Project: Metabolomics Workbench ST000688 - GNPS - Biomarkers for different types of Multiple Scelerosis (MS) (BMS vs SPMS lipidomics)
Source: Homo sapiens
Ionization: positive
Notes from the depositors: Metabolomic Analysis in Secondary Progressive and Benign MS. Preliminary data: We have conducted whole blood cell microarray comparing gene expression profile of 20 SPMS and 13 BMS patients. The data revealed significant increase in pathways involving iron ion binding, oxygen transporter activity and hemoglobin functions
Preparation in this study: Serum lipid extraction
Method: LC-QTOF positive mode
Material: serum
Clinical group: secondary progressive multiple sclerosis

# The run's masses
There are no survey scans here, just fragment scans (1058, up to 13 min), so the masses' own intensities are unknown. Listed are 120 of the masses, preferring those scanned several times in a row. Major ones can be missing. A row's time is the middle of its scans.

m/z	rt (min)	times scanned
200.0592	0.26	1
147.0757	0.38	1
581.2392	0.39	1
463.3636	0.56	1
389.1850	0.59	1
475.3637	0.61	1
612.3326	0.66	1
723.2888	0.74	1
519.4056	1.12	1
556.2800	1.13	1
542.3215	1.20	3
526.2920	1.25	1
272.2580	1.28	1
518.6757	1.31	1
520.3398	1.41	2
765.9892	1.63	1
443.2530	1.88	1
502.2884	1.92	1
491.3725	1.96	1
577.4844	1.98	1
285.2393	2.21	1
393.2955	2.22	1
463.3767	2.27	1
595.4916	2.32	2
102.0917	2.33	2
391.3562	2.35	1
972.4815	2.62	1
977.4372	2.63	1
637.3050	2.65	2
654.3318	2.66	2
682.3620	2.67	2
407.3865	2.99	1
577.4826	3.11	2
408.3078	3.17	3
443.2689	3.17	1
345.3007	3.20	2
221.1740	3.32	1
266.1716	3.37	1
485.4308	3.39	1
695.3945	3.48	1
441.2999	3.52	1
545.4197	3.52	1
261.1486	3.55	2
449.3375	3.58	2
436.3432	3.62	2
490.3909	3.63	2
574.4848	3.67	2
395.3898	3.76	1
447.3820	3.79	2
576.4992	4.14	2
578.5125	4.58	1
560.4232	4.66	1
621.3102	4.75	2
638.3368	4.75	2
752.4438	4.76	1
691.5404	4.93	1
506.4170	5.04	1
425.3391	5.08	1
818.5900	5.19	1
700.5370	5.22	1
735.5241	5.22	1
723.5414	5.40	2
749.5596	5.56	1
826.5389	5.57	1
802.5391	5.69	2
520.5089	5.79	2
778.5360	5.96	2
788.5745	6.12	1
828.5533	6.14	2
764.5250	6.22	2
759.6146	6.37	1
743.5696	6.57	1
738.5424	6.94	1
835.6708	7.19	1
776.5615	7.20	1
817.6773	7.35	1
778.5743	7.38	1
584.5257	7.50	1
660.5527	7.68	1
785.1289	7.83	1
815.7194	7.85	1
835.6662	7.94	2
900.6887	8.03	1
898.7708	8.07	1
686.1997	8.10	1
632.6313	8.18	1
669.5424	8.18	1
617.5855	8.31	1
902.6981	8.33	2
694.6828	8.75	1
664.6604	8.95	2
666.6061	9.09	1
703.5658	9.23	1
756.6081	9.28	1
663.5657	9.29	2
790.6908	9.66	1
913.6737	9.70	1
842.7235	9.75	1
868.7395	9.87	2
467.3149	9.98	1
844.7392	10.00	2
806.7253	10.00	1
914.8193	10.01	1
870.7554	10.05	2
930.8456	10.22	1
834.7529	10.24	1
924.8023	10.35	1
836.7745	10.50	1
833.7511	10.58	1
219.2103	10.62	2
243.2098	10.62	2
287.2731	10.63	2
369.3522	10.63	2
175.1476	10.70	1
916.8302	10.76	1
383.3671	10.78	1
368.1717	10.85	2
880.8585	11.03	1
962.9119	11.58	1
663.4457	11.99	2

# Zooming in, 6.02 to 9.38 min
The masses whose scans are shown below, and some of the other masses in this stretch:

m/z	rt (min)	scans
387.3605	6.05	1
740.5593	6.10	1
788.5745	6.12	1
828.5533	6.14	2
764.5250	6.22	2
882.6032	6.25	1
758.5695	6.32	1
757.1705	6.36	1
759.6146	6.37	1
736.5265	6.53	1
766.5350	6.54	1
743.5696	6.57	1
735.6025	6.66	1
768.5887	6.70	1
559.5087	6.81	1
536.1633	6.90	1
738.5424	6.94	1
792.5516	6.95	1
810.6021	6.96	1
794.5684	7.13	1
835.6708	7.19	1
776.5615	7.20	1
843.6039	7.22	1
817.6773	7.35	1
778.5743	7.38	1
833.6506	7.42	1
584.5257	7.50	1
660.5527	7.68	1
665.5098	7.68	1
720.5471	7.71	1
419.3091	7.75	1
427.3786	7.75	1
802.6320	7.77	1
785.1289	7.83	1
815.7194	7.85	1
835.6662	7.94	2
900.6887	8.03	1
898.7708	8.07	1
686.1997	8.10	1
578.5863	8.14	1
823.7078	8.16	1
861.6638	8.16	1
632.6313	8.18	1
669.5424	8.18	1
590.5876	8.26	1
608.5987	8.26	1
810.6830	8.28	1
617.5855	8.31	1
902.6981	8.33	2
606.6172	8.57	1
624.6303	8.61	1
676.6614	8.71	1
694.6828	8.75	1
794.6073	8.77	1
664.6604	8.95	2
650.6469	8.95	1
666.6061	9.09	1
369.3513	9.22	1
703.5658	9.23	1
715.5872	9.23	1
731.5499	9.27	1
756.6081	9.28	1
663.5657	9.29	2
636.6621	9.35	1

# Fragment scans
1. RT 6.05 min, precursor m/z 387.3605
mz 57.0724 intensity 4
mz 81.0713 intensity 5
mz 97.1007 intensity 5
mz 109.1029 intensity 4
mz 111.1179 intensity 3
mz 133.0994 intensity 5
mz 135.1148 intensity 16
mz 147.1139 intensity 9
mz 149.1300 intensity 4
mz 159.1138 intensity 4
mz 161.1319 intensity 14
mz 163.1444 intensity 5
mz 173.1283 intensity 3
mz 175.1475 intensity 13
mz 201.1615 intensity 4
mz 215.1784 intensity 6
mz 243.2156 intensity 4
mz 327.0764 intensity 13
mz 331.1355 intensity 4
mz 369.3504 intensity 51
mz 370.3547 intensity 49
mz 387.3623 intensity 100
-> Ranked ion formulas (unconfirmed): C25H48NaO+ 0.09. Neutral losses: H2O to 369.3504. Low-mass fragments fit 161.1319 C12H17+, 97.1007 C7H13+.

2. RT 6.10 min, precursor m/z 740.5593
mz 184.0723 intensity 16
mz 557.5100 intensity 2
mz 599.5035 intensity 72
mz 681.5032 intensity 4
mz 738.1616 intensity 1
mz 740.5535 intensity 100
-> Ion formula C42H79NO7P+; adduct and structure open. Estimated probability 0.91.
Annotated peaks: m/z 184.0723 C5H15NO4P+ | m/z 599.5035 C39H67O4+ | m/z 740.5535 C42H79NO7P+ precursor

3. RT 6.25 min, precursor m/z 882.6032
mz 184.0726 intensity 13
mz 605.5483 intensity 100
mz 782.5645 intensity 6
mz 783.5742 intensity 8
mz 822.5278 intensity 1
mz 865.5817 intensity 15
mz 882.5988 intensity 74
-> Level 3: PI 36:1 | C45H85O13P | [M+NH4]+. Only the total of carbons and double bonds is known.
Annotated peaks: m/z 605.5483 C39H73O4+ | m/z 783.5742 C41H84O11P+ (loss of C4H5NO2) | m/z 865.5817 C45H86O13P+ (loss of NH3) | m/z 882.5988 C45H89NO13P+ precursor

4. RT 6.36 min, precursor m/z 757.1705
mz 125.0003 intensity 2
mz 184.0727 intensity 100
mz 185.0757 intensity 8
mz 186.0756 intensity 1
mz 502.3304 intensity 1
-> Ranked ion formulas (unconfirmed): C27H38N2O21P+ 0.08.

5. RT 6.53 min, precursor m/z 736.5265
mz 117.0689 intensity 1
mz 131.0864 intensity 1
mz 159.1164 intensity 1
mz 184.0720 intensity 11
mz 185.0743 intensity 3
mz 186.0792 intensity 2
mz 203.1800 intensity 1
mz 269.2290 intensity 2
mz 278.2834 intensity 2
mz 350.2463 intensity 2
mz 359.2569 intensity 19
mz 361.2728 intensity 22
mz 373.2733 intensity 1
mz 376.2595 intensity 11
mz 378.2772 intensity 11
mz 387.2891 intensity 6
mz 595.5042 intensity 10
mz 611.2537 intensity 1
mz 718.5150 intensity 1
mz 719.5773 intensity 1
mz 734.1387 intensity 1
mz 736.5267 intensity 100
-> Ion formula C42H75NO7P+; adduct and structure open. Estimated probability 0.92. Class: Glycerophospholipids.
Annotated peaks: m/z 117.0689 C9H9+ | m/z 184.0720 C5H15NO4P+ | m/z 203.1800 C15H23+ | m/z 278.2834 C19H36N+ | m/z 359.2569 C23H35O3+ | m/z 361.2728 C23H37O3+ | m/z 373.2733 C24H37O3+ | m/z 376.2595 C19H39NO4P+ | m/z 387.2891 C25H39O3+ | m/z 736.5267 C42H75NO7P+ precursor

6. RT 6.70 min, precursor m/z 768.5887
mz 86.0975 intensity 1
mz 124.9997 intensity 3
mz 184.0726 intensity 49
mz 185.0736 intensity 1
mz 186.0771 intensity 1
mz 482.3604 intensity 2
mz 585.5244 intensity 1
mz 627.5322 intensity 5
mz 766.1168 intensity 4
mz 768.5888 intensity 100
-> Lipid: PC O-36:4 (C44H82NO7P, [M+H]+). Sum composition; the individual chains are not resolved.
Annotated peaks: m/z 124.9997 C2H6O4P+ | m/z 184.0726 C5H15NO4P+ | m/z 627.5322 C41H71O4+ | m/z 768.5888 C44H83NO7P+ precursor

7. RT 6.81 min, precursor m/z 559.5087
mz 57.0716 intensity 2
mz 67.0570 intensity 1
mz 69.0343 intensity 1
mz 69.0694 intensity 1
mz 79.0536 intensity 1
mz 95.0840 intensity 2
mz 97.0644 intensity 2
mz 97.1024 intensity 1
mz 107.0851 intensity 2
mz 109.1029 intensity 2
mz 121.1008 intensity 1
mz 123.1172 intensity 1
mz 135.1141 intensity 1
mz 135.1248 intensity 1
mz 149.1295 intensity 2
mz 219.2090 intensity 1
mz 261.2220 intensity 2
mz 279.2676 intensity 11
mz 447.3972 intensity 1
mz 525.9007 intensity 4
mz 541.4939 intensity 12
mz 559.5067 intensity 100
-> Tentative composition C37H67O3+. Estimated probability 0.82.
Annotated peaks: m/z 69.0343 C4H5O+ | m/z 69.0694 C5H9+ | m/z 79.0536 C6H7+ | m/z 97.0644 C6H9O+ | m/z 107.0851 C8H11+ | m/z 121.1008 C9H13+ | m/z 123.1172 C9H15+ | m/z 219.2090 C16H27+ | m/z 261.2220 C18H29O+ | m/z 279.2676 C19H35O+ | m/z 541.4939 C37H65O2+ (loss of H2O) | m/z 559.5067 C37H67O3+ precursor
Structure candidates for C37H66O3 [M+H]+, most likely first: Epomusenin A, CCCCCCCCCCCCC=CCCC1OC1CCCCCCCCCCCCCCC1=CC(C)OC1=O 0.08 | CCCCCCCCCCCCCCC=CCCC1OC1CCCCCCCCCCCCC1=CC(C)OC1=O 0.06 | none of these 0.86

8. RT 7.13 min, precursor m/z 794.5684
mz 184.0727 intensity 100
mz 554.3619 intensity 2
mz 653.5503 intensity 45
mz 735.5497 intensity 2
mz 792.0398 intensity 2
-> Ion formula C45H81NO8P+; adduct and structure open. Estimated probability 0.99. Class: Glycerophospholipids.
Annotated peaks: m/z 184.0727 C5H15NO4P+ | m/z 653.5503 C43H73O4+

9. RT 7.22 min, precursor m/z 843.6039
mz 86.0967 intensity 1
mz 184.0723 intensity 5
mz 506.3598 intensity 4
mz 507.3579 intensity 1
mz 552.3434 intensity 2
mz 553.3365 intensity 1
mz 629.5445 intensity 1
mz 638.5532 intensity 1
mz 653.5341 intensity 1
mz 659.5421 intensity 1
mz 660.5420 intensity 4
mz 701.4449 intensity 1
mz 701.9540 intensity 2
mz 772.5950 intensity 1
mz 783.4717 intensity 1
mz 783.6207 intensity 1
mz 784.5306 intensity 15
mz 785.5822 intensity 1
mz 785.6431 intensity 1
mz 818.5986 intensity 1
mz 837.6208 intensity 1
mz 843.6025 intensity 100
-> Neutral losses: C3H9N to 784.5306. Low-mass fragments fit 86.0967 C5H12N+.

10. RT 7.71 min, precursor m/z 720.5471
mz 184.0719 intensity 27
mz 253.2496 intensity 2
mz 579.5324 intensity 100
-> Ion formula C39H79NO8P+; adduct and structure open. Estimated probability 1.00. Class: Glycerophospholipids.
Annotated peaks: m/z 184.0719 C5H15NO4P+ | m/z 579.5324 C37H71O4+

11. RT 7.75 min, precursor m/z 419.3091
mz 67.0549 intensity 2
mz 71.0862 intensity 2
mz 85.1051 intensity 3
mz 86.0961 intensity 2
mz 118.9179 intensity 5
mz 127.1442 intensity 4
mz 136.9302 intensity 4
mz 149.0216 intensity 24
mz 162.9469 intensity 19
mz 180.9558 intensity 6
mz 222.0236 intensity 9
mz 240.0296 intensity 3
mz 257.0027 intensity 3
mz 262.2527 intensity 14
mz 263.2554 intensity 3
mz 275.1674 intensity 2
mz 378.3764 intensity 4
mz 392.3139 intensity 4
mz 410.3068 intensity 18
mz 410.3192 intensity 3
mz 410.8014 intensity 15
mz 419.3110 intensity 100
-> Low-mass fragments fit 86.0961 C5H12N+, 71.0862 C5H11+, 67.0549 C5H7+.

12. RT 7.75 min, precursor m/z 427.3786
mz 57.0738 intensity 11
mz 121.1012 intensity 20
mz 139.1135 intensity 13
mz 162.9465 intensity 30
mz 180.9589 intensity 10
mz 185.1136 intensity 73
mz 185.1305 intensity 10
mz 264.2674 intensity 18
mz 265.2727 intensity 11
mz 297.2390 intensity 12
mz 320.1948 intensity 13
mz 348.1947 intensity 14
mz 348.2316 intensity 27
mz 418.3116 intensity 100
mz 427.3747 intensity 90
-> Tentative composition C26H51O4+. The call may need more than this one scan.

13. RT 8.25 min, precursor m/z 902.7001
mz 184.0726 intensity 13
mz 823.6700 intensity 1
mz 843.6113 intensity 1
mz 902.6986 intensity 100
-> Lipid PC O-46:7 (C54H96NO7P, [M+H]+); chains and positions are not fixed. Estimated probability 0.99.
Annotated peaks: m/z 184.0726 C5H15NO4P+ | m/z 823.6700 C53H92O4P+ (loss of CH5NO3) | m/z 902.6986 C54H97NO7P+ precursor

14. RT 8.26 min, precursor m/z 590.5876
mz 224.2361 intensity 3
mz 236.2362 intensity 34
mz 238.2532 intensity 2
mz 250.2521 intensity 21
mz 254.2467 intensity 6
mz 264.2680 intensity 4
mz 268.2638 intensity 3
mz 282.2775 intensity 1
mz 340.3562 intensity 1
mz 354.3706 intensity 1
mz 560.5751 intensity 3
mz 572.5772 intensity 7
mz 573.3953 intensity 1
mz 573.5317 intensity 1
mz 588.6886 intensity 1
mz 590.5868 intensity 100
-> Ion formula C39H76NO2+; adduct and structure open. Estimated probability 0.99. Class: Sphingolipids.
Annotated peaks: m/z 224.2361 C15H30N+ | m/z 236.2362 C16H30N+ | m/z 238.2532 C16H32N+ | m/z 250.2521 C17H32N+ | m/z 254.2467 C16H32NO+ | m/z 264.2680 C18H34N+ | m/z 268.2638 C17H34NO+ | m/z 560.5751 C38H74NO+ (loss of CH2O) | m/z 572.5772 C39H74NO+ (loss of H2O) | m/z 590.5868 C39H76NO2+ precursor

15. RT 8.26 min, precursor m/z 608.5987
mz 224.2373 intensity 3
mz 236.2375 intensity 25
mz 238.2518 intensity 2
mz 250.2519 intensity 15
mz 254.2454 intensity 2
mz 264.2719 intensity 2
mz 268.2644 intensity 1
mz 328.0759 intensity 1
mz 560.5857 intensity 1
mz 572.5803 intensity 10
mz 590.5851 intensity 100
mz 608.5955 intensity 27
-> Tentatively the lipid Cer 39:1;O2 (C39H77NO3, [M+H]+). Estimated probability 0.62.
Annotated peaks: m/z 236.2375 C16H30N+ | m/z 250.2519 C17H32N+ | m/z 590.5851 C39H76NO2+ (loss of H2O) | m/z 608.5955 C39H78NO3+ precursor

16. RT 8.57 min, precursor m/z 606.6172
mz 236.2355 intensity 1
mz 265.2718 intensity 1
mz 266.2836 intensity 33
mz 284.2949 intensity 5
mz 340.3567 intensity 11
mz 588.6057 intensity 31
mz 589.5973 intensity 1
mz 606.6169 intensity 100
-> Ion formula C40H80NO2+; adduct and structure open. Estimated probability 1.00. Class: Sphingolipids.
Annotated peaks: m/z 266.2836 C18H36N+ | m/z 284.2949 C18H38NO+ | m/z 340.3567 C22H46NO+ | m/z 588.6057 C40H78NO+ (loss of H2O) | m/z 606.6169 C40H80NO2+ precursor

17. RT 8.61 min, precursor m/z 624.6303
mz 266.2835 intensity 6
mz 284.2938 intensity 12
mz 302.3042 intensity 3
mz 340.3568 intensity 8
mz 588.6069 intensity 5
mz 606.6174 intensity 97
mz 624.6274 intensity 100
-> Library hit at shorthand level: Cer 40:0;O2 | C40H81NO3 | [M+H]+. Sum composition; the individual chains are not resolved. (ceramide).
Annotated peaks: m/z 266.2835 C18H36N+ | m/z 284.2938 C18H38NO+ | m/z 302.3042 C18H40NO2+ | m/z 340.3568 C22H46NO+ | m/z 588.6069 C40H78NO+ (loss of 2 H2O) | m/z 606.6174 C40H80NO2+ (loss of H2O) | m/z 624.6274 C40H82NO3+ precursor

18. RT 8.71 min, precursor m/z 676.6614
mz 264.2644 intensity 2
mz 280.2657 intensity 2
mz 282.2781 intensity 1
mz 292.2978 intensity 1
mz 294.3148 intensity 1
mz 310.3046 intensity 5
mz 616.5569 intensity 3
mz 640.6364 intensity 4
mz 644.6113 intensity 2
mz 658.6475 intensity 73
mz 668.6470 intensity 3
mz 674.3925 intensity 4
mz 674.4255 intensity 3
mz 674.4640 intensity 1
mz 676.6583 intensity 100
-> Tentatively the lipid Cer 44:2;O2 (C44H85NO3, [M+H]+). Estimated probability 0.56.
Annotated peaks: m/z 640.6364 C44H82NO+ (loss of 2 H2O) | m/z 658.6475 C44H84NO2+ (loss of H2O) | m/z 676.6583 C44H86NO3+ precursor

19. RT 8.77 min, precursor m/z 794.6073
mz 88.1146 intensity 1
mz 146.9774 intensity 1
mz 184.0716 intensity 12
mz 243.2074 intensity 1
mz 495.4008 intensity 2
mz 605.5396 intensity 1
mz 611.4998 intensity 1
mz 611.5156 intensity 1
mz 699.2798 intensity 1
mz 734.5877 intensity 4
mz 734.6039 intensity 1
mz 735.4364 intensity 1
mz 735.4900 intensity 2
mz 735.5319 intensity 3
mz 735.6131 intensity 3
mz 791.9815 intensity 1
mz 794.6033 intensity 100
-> C46H85NO7P+; most likely C46H84NO7P as [M+H]+. No structure assigned. Estimated probability 0.96. Class: Glycerophospholipids.
Annotated peaks: m/z 184.0716 C5H15NO4P+ | m/z 735.5319 C43H76O7P+ (loss of C3H9N) | m/z 794.6033 C46H85NO7P+ precursor

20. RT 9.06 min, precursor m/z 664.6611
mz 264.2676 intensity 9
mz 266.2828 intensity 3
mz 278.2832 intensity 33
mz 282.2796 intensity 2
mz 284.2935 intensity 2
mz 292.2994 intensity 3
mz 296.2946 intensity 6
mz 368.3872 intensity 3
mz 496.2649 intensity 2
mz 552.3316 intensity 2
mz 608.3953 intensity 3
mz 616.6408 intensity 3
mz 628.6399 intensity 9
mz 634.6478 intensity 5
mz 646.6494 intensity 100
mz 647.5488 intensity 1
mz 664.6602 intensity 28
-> Ion formula C43H86NO3+; adduct and structure open. Estimated probability 1.00. Class: Sphingolipids.
Annotated peaks: m/z 264.2676 C18H34N+ | m/z 278.2832 C19H36N+ | m/z 296.2946 C19H38NO+ | m/z 628.6399 C43H82NO+ (loss of 2 H2O) | m/z 634.6478 C42H84NO2+ (loss of CH2O) | m/z 646.6494 C43H84NO2+ (loss of H2O) | m/z 664.6602 C43H86NO3+ precursor

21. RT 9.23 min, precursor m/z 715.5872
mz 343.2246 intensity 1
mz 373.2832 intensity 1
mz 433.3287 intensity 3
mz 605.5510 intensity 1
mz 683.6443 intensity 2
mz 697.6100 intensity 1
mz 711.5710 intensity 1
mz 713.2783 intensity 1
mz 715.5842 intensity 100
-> Tentative composition C43H80NaO6+. Another ion of the same compound would help confirm this.

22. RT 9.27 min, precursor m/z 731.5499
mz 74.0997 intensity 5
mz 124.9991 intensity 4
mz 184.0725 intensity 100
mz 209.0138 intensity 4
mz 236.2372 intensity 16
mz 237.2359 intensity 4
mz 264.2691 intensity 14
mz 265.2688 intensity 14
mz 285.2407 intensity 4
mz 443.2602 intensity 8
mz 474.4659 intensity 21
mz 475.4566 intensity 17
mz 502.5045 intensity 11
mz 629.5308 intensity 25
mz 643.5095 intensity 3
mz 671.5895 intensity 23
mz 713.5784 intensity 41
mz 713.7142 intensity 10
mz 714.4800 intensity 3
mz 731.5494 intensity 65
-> Probably SM 38:6;O2, C43H77N2O6P, as [M+H-H2O]+. Estimated probability 0.73.
Annotated peaks: m/z 184.0725 C5H15NO4P+ | m/z 236.2372 C16H30N+ | m/z 264.2691 C18H34N+ | m/z 474.4659 C32H60NO+ | m/z 731.5494 C43H76N2O5P+ precursor

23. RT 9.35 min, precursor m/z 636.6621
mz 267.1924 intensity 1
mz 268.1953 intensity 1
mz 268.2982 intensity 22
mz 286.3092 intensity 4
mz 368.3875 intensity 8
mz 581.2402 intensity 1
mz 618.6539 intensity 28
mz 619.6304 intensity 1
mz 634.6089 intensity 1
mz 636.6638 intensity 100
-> Tentatively N-[(2S,3R)-3-hydroxyoctadecan-2-yl]tetracosanamide, CCCCCCCCCCCCCCCCCCCCCCCC(=O)NC(C)C(O)CCCCCCCCCCCCCCC or a related isomer (C42H85NO2, [M+H]+). Estimated probability 0.53.
Annotated peaks: m/z 268.2982 C18H38N+ | m/z 286.3092 C18H40NO+ | m/z 368.3875 C24H50NO+ | m/z 618.6539 C42H84NO+ (loss of H2O) | m/z 636.6638 C42H86NO2+ precursor

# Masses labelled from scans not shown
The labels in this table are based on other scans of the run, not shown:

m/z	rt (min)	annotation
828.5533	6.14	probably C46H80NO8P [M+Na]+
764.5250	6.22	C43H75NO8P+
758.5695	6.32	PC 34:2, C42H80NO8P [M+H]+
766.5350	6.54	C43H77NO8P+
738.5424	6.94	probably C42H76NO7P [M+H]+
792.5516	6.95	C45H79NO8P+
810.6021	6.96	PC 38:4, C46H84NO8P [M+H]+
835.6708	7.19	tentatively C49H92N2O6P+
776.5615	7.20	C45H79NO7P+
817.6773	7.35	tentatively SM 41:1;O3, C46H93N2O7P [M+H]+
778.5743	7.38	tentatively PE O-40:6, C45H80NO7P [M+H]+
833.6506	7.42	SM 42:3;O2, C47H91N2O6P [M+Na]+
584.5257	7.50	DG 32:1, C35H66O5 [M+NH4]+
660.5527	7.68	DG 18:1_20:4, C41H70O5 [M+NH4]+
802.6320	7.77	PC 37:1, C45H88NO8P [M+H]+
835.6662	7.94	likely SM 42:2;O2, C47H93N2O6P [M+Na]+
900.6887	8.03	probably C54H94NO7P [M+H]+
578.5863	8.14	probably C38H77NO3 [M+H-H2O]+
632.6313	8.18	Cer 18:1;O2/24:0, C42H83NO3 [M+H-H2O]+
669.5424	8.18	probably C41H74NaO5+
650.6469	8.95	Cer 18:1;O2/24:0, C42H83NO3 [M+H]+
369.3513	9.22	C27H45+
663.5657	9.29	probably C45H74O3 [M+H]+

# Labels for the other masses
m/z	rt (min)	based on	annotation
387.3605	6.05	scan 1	unknown
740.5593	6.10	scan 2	C42H79NO7P+
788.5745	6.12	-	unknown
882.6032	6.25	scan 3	PI 36:1, C45H85O13P [M+NH4]+
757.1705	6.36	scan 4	unknown
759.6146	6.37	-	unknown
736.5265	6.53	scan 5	C42H75NO7P+
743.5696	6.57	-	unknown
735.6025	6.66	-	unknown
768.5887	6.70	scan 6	PC O-36:4, C44H82NO7P [M+H]+
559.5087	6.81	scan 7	tentatively C37H67O3+
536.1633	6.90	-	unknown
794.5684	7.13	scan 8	C45H81NO8P+
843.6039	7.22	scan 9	unknown
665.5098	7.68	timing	probably [M+Na]+ of the molecule that gives 660.5527 (DG 18:1_20:4)
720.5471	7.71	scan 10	C39H79NO8P+
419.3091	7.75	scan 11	unknown
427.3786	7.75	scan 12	tentatively C26H51O4+
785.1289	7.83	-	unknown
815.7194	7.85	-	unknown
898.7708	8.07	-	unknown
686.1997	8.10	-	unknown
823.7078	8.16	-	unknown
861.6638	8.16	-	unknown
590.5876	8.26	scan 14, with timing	probably [M+H-H2O]+ of the molecule that gives 608.5987 (tentatively Cer 39:1;O2)
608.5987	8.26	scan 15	tentatively Cer 39:1;O2, C39H77NO3 [M+H]+
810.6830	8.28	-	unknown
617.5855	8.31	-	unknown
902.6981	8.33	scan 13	PC O-46:7, C54H96NO7P [M+H]+
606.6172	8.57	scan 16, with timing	probably [M+H-H2O]+ of the molecule that gives 624.6303 (putatively Cer 40:0;O2)
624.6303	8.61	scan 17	putatively Cer 40:0;O2, C40H81NO3 [M+H]+
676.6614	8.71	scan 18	tentatively Cer 44:2;O2, C44H85NO3 [M+H]+
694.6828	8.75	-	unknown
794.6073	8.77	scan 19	probably C46H84NO7P [M+H]+
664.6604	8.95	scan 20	C43H86NO3+
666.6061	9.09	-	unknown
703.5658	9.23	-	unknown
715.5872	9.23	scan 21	tentatively C43H80NaO6+
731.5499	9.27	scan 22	likely SM 38:6;O2, C43H77N2O6P [M+H-H2O]+
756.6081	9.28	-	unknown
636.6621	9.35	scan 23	tentatively N-[(2S,3R)-3-hydroxyoctadecan-2-yl]tetracosanamide or an isomer, C42H85NO2 [M+H]+

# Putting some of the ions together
- At 7.68 min, 2 masses probably come from one molecule, DG 18:1_20:4 (C41H70O5): 660.5527 [M+NH4]+ and 665.5098 [M+Na]+.
- At 8.26 min, 2 masses probably come from one molecule, tentatively Cer 39:1;O2 (C39H77NO3): 608.5987 [M+H]+ and 590.5876 [M+H-H2O]+.
- At 8.61 min, 2 masses probably come from one molecule, putatively Cer 40:0;O2 (C40H81NO3): 624.6303 [M+H]+ and 606.6172 [M+H-H2O]+.